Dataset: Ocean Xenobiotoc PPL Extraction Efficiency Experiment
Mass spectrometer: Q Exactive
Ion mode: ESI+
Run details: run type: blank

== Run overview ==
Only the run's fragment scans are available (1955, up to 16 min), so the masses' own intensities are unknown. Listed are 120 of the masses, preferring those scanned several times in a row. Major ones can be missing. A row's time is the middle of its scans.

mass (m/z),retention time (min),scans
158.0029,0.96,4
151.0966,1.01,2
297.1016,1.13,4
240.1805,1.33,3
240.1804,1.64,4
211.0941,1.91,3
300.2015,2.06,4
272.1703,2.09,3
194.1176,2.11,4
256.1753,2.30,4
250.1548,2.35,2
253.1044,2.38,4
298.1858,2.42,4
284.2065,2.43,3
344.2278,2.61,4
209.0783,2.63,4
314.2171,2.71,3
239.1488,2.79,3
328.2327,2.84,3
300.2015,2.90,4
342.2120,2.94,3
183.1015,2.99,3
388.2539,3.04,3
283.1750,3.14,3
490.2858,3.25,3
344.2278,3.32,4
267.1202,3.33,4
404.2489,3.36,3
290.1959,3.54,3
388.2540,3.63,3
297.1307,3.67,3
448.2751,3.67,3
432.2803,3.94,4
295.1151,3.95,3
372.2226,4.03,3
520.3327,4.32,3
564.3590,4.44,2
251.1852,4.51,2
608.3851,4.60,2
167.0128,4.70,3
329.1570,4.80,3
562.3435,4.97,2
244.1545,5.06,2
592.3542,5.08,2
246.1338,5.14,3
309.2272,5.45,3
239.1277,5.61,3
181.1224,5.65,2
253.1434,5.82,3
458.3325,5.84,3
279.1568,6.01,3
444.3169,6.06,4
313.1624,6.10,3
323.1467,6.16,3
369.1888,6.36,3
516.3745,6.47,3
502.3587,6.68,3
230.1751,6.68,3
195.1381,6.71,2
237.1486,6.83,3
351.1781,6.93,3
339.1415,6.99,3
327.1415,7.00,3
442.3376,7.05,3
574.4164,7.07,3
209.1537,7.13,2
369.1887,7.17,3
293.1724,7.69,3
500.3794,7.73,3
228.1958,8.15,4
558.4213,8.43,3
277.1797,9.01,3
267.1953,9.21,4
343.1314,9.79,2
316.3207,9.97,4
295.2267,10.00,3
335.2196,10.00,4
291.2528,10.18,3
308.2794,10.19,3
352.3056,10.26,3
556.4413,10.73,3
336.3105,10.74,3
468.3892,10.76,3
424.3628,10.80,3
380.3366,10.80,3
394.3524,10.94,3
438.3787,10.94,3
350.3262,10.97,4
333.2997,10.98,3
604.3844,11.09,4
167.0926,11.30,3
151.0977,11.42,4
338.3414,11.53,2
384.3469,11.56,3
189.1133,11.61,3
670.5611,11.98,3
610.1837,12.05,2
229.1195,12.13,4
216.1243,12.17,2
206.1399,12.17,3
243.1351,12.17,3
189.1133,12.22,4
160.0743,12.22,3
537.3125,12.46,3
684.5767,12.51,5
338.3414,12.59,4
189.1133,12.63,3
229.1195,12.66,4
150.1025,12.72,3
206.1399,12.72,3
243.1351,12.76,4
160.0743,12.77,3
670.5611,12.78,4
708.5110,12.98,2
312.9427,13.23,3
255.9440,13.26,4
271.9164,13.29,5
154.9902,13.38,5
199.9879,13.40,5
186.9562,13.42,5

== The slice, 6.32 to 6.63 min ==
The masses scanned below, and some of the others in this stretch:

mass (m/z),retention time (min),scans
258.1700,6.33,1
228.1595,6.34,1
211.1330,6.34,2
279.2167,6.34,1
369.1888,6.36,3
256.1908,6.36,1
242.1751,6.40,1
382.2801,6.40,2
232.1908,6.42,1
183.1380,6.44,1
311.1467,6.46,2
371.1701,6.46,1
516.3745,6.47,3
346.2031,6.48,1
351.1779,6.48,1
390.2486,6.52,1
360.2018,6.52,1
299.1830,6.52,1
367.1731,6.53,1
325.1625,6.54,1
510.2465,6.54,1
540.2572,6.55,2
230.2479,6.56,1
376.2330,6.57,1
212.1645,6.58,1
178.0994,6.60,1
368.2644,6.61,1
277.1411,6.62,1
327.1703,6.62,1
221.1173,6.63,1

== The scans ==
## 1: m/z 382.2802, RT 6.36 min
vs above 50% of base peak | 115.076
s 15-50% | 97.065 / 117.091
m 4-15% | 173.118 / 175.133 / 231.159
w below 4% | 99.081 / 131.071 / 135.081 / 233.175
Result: Likely formula C18H36O7 ([M+NH4]+, ion C18H40NO7+). (p = 0.99).
Fragment ions: m/z 175.133 C9H19O3+; m/z 173.118 C9H17O3+; m/z 117.091 C6H13O2+; m/z 115.076 C6H11O2+; m/z 97.065 C6H9O+
Candidates for C18H36O7 [M+NH4]+, with the chance of each: CC(O)COC(C)COC(C)COC(C)COC(C)COCC1CO1 (in silico) (0.07); CC(O)COC(C)COCC(C)OCC(C)OCC1COC(C)(C)O1 (0.04); CC(=O)COCC(C)OCC(C)OCC(C)OCC(C)OCC(C)O (in silico) (0.03); something else (0.86)

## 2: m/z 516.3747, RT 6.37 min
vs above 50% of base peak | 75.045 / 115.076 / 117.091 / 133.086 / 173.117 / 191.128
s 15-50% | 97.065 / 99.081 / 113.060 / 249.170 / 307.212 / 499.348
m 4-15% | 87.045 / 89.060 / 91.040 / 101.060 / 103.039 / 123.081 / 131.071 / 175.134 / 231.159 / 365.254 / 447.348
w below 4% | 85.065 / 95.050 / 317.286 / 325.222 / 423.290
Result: Likely formula C24H50O10 ([M+NH4]+, ion C24H54NO10+). (p = 0.96).
Fragment ions: m/z 499.348 C24H51O10+ (loss of NH3); m/z 249.170 C12H25O5+; m/z 231.159 C12H23O4+; m/z 191.128 C9H19O4+; m/z 175.134 C9H19O3+; m/z 173.117 C9H17O3+; m/z 133.086 C6H13O3+; m/z 131.071 C6H11O3+; m/z 117.091 C6H13O2+; m/z 115.076 C6H11O2+; m/z 113.060 C6H9O2+; m/z 103.039 C4H7O3+; m/z 101.060 C5H9O2+; m/z 99.081 C6H11O+; m/z 97.065 C6H9O+; m/z 91.040 C3H7O3+; m/z 89.060 C4H9O2+; m/z 87.045 C4H7O2+; m/z 75.045 C3H7O2+

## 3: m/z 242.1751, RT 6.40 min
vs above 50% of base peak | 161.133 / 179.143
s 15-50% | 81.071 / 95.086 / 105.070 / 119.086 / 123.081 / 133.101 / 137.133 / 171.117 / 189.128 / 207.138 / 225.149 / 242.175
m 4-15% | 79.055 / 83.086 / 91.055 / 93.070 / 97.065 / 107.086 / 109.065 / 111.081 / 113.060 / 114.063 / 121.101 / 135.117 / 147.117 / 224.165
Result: Ion formula C13H24NO3+; adduct and structure open. (p = 0.99).
Fragment ions: m/z 242.175 precursor; m/z 225.149 C13H21O3+ (loss of NH3); m/z 224.165 C13H22NO2+ (loss of H2O); m/z 207.138 C13H19O2+ (loss of H2O + NH3); m/z 189.128 C13H17O+ (loss of 2 H2O + NH3); m/z 179.143 C12H19O+ (loss of CH5NO2); m/z 171.117 C13H15+; m/z 161.133 C12H17+; m/z 147.117 C11H15+; m/z 137.133 C10H17+ (loss of C3H7NO3); m/z 135.117 C10H15+ (loss of C3H9NO3); m/z 133.101 C10H13+; m/z 121.101 C9H13+ (loss of C4H11NO3); m/z 119.086 C9H11+; m/z 113.060 C6H9O2+ (loss of C7H15NO); m/z 111.081 C7H11O+ (loss of C6H13NO2); m/z 109.065 C7H9O+ (loss of C6H15NO2); m/z 107.086 C8H11+ (loss of C5H13NO3); m/z 105.070 C8H9+; m/z 97.065 C6H9O+ (loss of C7H15NO2); m/z 95.086 C7H11+ (loss of C6H13NO3); m/z 93.070 C7H9+ (loss of C6H15NO3); m/z 91.055 C7H7+; m/z 83.086 C6H11+ (loss of C7H13NO3); m/z 81.071 C6H9+ (loss of C7H15NO3); m/z 79.055 C6H7+ (loss of C7H17NO3)

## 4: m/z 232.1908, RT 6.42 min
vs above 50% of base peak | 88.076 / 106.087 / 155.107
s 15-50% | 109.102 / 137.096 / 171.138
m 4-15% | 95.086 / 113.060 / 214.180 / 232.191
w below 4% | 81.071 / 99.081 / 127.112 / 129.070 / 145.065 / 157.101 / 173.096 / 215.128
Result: [M+H]+ of C12H25NO3; best candidate, uncertain: N,N-bis(2-hydroxyethyl)octanamide, CCCCCCCC(=O)N(CCO)CCO. (p = 0.59).
Fragment ions: m/z 232.191 precursor; m/z 214.180 C12H24NO2+ (loss of H2O); m/z 171.138 C10H19O2+ (loss of C2H7NO); m/z 155.107 C9H15O2+; m/z 137.096 C9H13O+; m/z 113.060 C6H9O2+; m/z 109.102 C8H13+; m/z 106.087 C4H12NO2+ (loss of C8H14O); m/z 95.086 C7H11+; m/z 88.076 C4H10NO+ (loss of C8H16O2)
Candidates for C12H25NO3 [M+H]+, with the chance of each: N,N-bis(2-hydroxyethyl)octanamide, CCCCCCCC(=O)N(CCO)CCO (0.59); something else (0.41)

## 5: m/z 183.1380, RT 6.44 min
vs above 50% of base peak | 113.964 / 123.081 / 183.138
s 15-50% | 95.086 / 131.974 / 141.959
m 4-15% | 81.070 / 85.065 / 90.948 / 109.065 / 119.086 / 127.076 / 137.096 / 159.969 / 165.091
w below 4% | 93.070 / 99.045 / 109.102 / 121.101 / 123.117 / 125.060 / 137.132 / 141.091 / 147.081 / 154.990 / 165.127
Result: Likely formula C11H18O2 ([M+H]+, ion C11H19O2+). (p = 0.73).
Fragment ions: m/z 183.138 precursor; m/z 137.096 C9H13O+ (loss of C2H6O); m/z 127.076 C7H11O2+ (loss of C4H8); m/z 119.086 C9H11+; m/z 109.065 C7H9O+ (loss of C4H10O); m/z 95.086 C7H11+ (loss of C4H8O2); m/z 85.065 C5H9O+ (loss of C6H10O); m/z 81.070 C6H9+ (loss of C5H10O2)

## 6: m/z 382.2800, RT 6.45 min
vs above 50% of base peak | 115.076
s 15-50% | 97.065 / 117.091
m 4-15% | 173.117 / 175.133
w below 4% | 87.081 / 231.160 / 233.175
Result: Likely formula C18H36O7 ([M+NH4]+, ion C18H40NO7+). (p = 0.99).
Fragment ions: m/z 175.133 C9H19O3+; m/z 173.117 C9H17O3+; m/z 117.091 C6H13O2+; m/z 115.076 C6H11O2+; m/z 97.065 C6H9O+
Candidates for C18H36O7 [M+NH4]+, with the chance of each: CC(O)COC(C)COC(C)COC(C)COC(C)COCC1CO1 (in silico) (0.07); CC(O)COC(C)COCC(C)OCC(C)OCC1COC(C)(C)O1 (0.04); CC(=O)COCC(C)OCC(C)OCC(C)OCC(C)OCC(C)O (in silico) (0.03); something else (0.86)

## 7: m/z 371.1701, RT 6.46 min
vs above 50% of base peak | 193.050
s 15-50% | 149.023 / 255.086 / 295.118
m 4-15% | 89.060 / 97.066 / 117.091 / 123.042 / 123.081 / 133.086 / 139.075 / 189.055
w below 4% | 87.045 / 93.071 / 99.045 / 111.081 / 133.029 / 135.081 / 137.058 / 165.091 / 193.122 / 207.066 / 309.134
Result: Likely formula C18H26O8 ([M+H]+, ion C18H27O8+). (p = 0.93).
Fragment ions: m/z 295.118 C15H19O6+ (loss of C3H8O2); m/z 255.086 C12H15O6+ (loss of C6H12O2); m/z 193.050 C10H9O4+ (loss of C8H18O4); m/z 189.055 C11H9O3+; m/z 149.023 C8H5O3+; m/z 139.075 C8H11O2+; m/z 133.086 C6H13O3+; m/z 117.091 C6H13O2+; m/z 97.066 C6H9O+; m/z 89.060 C4H9O2+

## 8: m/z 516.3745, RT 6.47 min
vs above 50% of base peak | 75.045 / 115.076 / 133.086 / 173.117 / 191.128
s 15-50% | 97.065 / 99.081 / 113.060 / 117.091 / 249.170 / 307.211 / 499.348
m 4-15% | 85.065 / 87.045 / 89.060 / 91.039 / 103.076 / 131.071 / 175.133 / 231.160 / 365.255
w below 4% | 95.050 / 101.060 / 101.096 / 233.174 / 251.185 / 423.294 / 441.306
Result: Likely formula C24H50O10 ([M+NH4]+, ion C24H54NO10+). (p = 0.96).
Fragment ions: m/z 499.348 C24H51O10+ (loss of NH3); m/z 249.170 C12H25O5+; m/z 231.160 C12H23O4+; m/z 191.128 C9H19O4+; m/z 175.133 C9H19O3+; m/z 173.117 C9H17O3+; m/z 133.086 C6H13O3+; m/z 131.071 C6H11O3+; m/z 117.091 C6H13O2+; m/z 115.076 C6H11O2+; m/z 113.060 C6H9O2+; m/z 103.076 C5H11O2+; m/z 99.081 C6H11O+; m/z 97.065 C6H9O+; m/z 91.039 C3H7O3+; m/z 89.060 C4H9O2+; m/z 87.045 C4H7O2+; m/z 85.065 C5H9O+; m/z 75.045 C3H7O2+

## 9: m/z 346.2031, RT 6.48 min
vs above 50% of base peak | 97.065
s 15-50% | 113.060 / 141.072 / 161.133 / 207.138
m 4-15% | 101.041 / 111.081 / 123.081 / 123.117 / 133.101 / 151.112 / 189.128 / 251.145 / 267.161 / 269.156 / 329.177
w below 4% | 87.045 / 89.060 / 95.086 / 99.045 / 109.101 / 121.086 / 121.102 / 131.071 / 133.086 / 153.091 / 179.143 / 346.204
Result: Neutral losses: NH3 to 329.177. By mass alone: 161.133 C12H17+, 133.101 C10H13+, 123.117 C9H15+, 113.060 C6H9O2+, 97.065 C6H9O+.

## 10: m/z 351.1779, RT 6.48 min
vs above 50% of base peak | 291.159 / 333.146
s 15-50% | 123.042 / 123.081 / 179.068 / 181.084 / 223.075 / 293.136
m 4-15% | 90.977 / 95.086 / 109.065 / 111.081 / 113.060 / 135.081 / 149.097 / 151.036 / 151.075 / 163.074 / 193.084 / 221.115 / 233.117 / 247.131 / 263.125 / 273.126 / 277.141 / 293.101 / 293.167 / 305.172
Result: Best ion formula, uncertain: C17H28NaO6+. (p = 0.65).
Fragment ions: m/z 293.136 C14H22NaO5+ (loss of C3H6O); m/z 293.101 C13H18NaO6+ (loss of C4H10); m/z 291.159 C17H23O4+; m/z 277.141 C14H22NaO4+ (loss of C3H6O2); m/z 263.125 C13H20NaO4+ (loss of C4H8O2); m/z 247.131 C13H20NaO3+ (loss of C4H8O3); m/z 233.117 C14H17O3+; m/z 221.115 C11H18NaO3+ (loss of C6H10O3); m/z 193.084 C9H14NaO3+ (loss of C8H14O3); m/z 181.084 C8H14NaO3+ (loss of C9H14O3); m/z 179.068 C8H12NaO3+ (loss of C9H16O3); m/z 163.074 C8H12NaO2+ (loss of C9H16O4); m/z 151.036 C6H8NaO3+; m/z 149.097 C10H13O+; m/z 135.081 C9H11O+; m/z 123.042 C5H8NaO2+; m/z 113.060 C6H9O2+; m/z 111.081 C7H11O+; m/z 109.065 C7H9O+; m/z 95.086 C7H11+

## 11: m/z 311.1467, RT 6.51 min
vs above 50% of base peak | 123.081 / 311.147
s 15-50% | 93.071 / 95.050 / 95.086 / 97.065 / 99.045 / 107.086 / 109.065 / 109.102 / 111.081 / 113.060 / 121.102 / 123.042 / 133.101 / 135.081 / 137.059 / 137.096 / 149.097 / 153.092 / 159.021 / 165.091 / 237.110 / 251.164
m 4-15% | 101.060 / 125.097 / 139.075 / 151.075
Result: Best ion formula, uncertain: C14H24NaO6+. Possibly formed in the source. (p = 0.85).
Fragment ions: m/z 311.147 precursor; m/z 237.110 C11H18NaO4+ (loss of C3H6O2); m/z 165.091 C10H13O2+; m/z 153.092 C9H13O2+ (loss of C5H11NaO4); m/z 151.075 C9H11O2+; m/z 149.097 C10H13O+; m/z 139.075 C8H11O2+ (loss of C6H13NaO4); m/z 137.096 C9H13O+ (loss of C5H11NaO5); m/z 135.081 C9H11O+; m/z 133.101 C10H13+; m/z 125.097 C8H13O+ (loss of C6H11NaO5); m/z 123.042 C5H8NaO2+ (loss of C9H16O4); m/z 121.102 C9H13+ (loss of C5H11NaO6); m/z 113.060 C6H9O2+ (loss of C8H15NaO4); m/z 111.081 C7H11O+; m/z 109.102 C8H13+; m/z 109.065 C7H9O+; m/z 107.086 C8H11+; m/z 101.060 C5H9O2+; m/z 99.045 C5H7O2+; m/z 97.065 C6H9O+; m/z 95.086 C7H11+; m/z 95.050 C6H7O+; m/z 93.071 C7H9+

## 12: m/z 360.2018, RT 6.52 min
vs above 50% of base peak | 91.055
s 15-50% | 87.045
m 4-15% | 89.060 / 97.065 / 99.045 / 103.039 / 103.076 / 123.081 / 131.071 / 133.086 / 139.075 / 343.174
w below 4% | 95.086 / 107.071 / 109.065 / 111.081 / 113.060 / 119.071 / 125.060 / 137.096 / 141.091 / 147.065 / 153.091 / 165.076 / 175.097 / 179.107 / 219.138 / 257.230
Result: Likely formula C17H26O7 ([M+NH4]+, ion C17H30NO7+). (p = 0.96).
Fragment ions: m/z 139.075 C8H11O2+; m/z 133.086 C6H13O3+; m/z 131.071 C6H11O3+; m/z 103.076 C5H11O2+; m/z 103.039 C4H7O3+; m/z 99.045 C5H7O2+; m/z 97.065 C6H9O+; m/z 91.055 C7H7+; m/z 89.060 C4H9O2+; m/z 87.045 C4H7O2+
Candidates for C17H26O7 [M+NH4]+, with the chance of each: O=C(COCCOCCOCCOCCO)OCc1ccccc1 (0.11); O=C(O)COCCOCCOCCOCCOCc1ccccc1 (0.08); something else (0.81)

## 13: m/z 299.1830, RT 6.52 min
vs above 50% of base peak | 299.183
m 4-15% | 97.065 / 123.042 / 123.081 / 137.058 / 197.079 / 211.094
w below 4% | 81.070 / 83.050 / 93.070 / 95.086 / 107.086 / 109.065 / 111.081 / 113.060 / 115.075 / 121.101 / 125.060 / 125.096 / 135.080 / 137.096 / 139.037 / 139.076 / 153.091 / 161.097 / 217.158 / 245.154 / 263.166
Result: By mass alone: 121.101 C9H13+, 115.075 C6H11O2+, 107.086 C8H11+, 97.065 C6H9O+, 95.086 C7H11+, 93.070 C7H9+, 83.050 C5H7O+, 81.070 C6H9+.

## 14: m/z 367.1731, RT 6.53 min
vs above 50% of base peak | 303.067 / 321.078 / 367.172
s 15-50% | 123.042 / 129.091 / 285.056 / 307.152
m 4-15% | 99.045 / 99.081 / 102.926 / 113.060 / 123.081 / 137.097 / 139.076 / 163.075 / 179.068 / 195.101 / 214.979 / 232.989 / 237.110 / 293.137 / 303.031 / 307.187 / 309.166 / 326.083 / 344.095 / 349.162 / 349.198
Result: Best ion formula, uncertain: C17H28NaO7+. This spectrum alone may not be enough to confirm it. Some main peaks are unassigned, so the spectrum may be mixed.

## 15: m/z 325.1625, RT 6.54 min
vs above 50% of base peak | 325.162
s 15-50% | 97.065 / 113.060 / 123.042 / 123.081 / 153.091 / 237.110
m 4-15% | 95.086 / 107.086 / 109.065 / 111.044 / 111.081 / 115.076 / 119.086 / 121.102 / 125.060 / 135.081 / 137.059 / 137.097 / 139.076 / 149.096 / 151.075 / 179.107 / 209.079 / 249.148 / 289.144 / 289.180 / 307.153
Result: Best ion formula, uncertain: C15H26NaO6+. (p = 0.61).
Fragment ions: m/z 325.162 precursor; m/z 307.153 C15H24NaO5+ (loss of H2O); m/z 237.110 C11H18NaO4+ (loss of C4H8O2); m/z 209.079 C9H14NaO4+ (loss of C6H12O2); m/z 179.107 C11H15O2+; m/z 153.091 C9H13O2+ (loss of C6H13NaO4); m/z 151.075 C9H11O2+; m/z 149.096 C10H13O+; m/z 139.076 C8H11O2+ (loss of C7H15NaO4); m/z 137.097 C9H13O+ (loss of C6H13NaO5); m/z 135.081 C9H11O+; m/z 125.060 C7H9O2+; m/z 123.042 C5H8NaO2+; m/z 121.102 C9H13+; m/z 119.086 C9H11+; m/z 115.076 C6H11O2+; m/z 113.060 C6H9O2+; m/z 111.081 C7H11O+; m/z 111.044 C6H7O2+; m/z 109.065 C7H9O+; m/z 107.086 C8H11+; m/z 97.065 C6H9O+; m/z 95.086 C7H11+

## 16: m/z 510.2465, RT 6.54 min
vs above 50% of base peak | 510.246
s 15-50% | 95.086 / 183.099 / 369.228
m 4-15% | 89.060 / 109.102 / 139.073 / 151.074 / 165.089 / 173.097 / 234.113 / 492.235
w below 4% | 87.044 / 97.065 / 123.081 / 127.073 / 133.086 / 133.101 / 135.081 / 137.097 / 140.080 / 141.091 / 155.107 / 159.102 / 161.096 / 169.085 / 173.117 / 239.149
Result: Ranked ion formulas (unconfirmed): C27H37NNaO7+, score 0.81. If right, neutral C27H37NO7, [M+Na]+. Assuming C27H37NNaO7+: assigned product ions: 492.235 C27H35NNaO6+, 369.228 C20H33O6+, 239.149 C10H23O6+, 234.113 C13H16NO3+, 183.099 C8H16NaO3+, 173.117 C9H17O3+, 173.097 C12H13O+, 169.085 C7H14NaO3+, 165.089 C8H14NaO2+, 161.096 C11H13O+, 159.102 C8H15O3+, 155.107 C9H15O2+, 151.074 C7H12NaO2+, 141.091 C8H13O2+, 139.073 C6H12NaO2+, 137.097 C9H13O+, 135.081 C9H11O+, 133.101 C10H13+, 127.073 C5H12NaO2+, 109.102 C8H13+, 97.065 C6H9O+, 95.086 C7H11+, 87.044 C4H7O2+.

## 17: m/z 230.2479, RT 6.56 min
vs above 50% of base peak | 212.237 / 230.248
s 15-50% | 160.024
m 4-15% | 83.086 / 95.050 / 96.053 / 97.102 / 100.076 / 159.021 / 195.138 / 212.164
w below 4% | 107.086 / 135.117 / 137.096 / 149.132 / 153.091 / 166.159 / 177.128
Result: Likely formula C14H31NO ([M+H]+, ion C14H32NO+). (p = 0.93).
Fragment ions: m/z 230.248 precursor; m/z 212.237 C14H30N+ (loss of H2O); m/z 97.102 C7H13+; m/z 83.086 C6H11+

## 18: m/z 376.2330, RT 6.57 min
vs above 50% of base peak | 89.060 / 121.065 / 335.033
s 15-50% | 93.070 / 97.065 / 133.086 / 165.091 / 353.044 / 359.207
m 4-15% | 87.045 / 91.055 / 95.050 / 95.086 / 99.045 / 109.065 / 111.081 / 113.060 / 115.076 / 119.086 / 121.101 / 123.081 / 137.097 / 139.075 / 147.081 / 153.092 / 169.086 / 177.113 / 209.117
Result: Likely formula C18H30O7 ([M+NH4]+, ion C18H34NO7+). (p = 0.94).
Fragment ions: m/z 359.207 C18H31O7+ (loss of NH3); m/z 177.113 C8H17O4+ (loss of C10H17NO3); m/z 169.086 C9H13O3+; m/z 165.091 C10H13O2+; m/z 153.092 C9H13O2+; m/z 147.081 C10H11O+; m/z 139.075 C8H11O2+; m/z 137.097 C9H13O+; m/z 133.086 C6H13O3+; m/z 121.101 C9H13+; m/z 121.065 C8H9O+; m/z 119.086 C9H11+; m/z 115.076 C6H11O2+; m/z 113.060 C6H9O2+; m/z 111.081 C7H11O+; m/z 109.065 C7H9O+; m/z 99.045 C5H7O2+; m/z 97.065 C6H9O+; m/z 95.086 C7H11+; m/z 95.050 C6H7O+; m/z 93.070 C7H9+; m/z 91.055 C7H7+; m/z 89.060 C4H9O2+; m/z 87.045 C4H7O2+

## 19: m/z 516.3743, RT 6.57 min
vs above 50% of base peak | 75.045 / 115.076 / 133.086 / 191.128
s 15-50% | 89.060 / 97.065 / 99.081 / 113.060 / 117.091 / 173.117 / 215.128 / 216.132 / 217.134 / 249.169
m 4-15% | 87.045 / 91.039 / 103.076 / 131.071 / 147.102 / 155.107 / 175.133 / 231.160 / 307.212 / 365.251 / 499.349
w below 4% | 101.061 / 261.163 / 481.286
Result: Likely formula C24H50O10 ([M+NH4]+, ion C24H54NO10+). (p = 0.93).
Fragment ions: m/z 499.349 C24H51O10+ (loss of NH3); m/z 249.169 C12H25O5+; m/z 231.160 C12H23O4+; m/z 215.128 C11H19O4+; m/z 191.128 C9H19O4+; m/z 175.133 C9H19O3+; m/z 173.117 C9H17O3+; m/z 155.107 C9H15O2+; m/z 147.102 C7H15O3+; m/z 133.086 C6H13O3+; m/z 131.071 C6H11O3+; m/z 117.091 C6H13O2+; m/z 115.076 C6H11O2+; m/z 113.060 C6H9O2+; m/z 103.076 C5H11O2+; m/z 99.081 C6H11O+; m/z 97.065 C6H9O+; m/z 91.039 C3H7O3+; m/z 89.060 C4H9O2+; m/z 87.045 C4H7O2+; m/z 75.045 C3H7O2+

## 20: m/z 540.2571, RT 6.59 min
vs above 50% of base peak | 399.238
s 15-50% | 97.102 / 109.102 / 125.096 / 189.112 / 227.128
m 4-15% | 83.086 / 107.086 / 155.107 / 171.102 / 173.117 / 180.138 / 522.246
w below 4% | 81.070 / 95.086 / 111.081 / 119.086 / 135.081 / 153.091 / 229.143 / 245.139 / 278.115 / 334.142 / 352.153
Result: Ranked ion formulas (unconfirmed): C28H39NNaO8+, score 0.58; C30H38NO8+, score 0.31. If right, neutral C28H39NO8, [M+Na]+. Assuming C28H39NNaO8+: fragment formulas: 522.246 C28H37NNaO7+, 227.128 C12H19O4+, 189.112 C9H17O4+, 180.138 C11H18NO+, 173.117 C9H17O3+, 171.102 C9H15O3+, 155.107 C9H15O2+, 125.096 C8H13O+, 109.102 C8H13+, 107.086 C8H11+, 97.102 C7H13+, 83.086 C6H11+.

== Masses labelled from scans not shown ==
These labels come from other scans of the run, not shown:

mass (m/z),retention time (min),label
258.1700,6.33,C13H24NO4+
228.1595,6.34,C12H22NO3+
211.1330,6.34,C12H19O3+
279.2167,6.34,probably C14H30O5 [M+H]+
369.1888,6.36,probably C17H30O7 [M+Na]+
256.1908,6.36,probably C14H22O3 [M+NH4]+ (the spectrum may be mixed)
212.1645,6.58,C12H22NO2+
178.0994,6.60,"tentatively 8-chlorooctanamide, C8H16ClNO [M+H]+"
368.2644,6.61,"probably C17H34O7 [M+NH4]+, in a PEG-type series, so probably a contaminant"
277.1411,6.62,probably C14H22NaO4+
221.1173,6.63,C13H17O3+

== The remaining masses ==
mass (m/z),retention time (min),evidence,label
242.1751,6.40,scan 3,C13H24NO3+
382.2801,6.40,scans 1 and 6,probably C18H36O7 [M+NH4]+
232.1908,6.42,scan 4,"tentatively N,N-bis(2-hydroxyethyl)octanamide, C12H25NO3 [M+H]+, usually a lab contaminant"
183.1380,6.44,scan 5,probably C11H18O2 [M+H]+
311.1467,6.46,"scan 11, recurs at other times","tentatively C14H24NaO6+ (perhaps background, or a peak's tail)"
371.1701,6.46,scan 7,probably C18H26O8 [M+H]+
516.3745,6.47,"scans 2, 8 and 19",probably C24H50O10 [M+NH4]+
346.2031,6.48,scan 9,not assigned
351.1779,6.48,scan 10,tentatively C17H28NaO6+
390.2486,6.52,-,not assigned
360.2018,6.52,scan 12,probably C17H26O7 [M+NH4]+
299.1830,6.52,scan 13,not assigned
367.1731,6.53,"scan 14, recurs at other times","tentatively C17H28NaO7+ (the spectrum may be mixed) (perhaps background, or a peak's tail)"
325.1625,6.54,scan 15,tentatively C15H26NaO6+
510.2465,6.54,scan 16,not assigned
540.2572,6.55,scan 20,not assigned
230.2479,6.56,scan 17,probably C14H31NO [M+H]+
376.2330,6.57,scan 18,probably C18H30O7 [M+NH4]+
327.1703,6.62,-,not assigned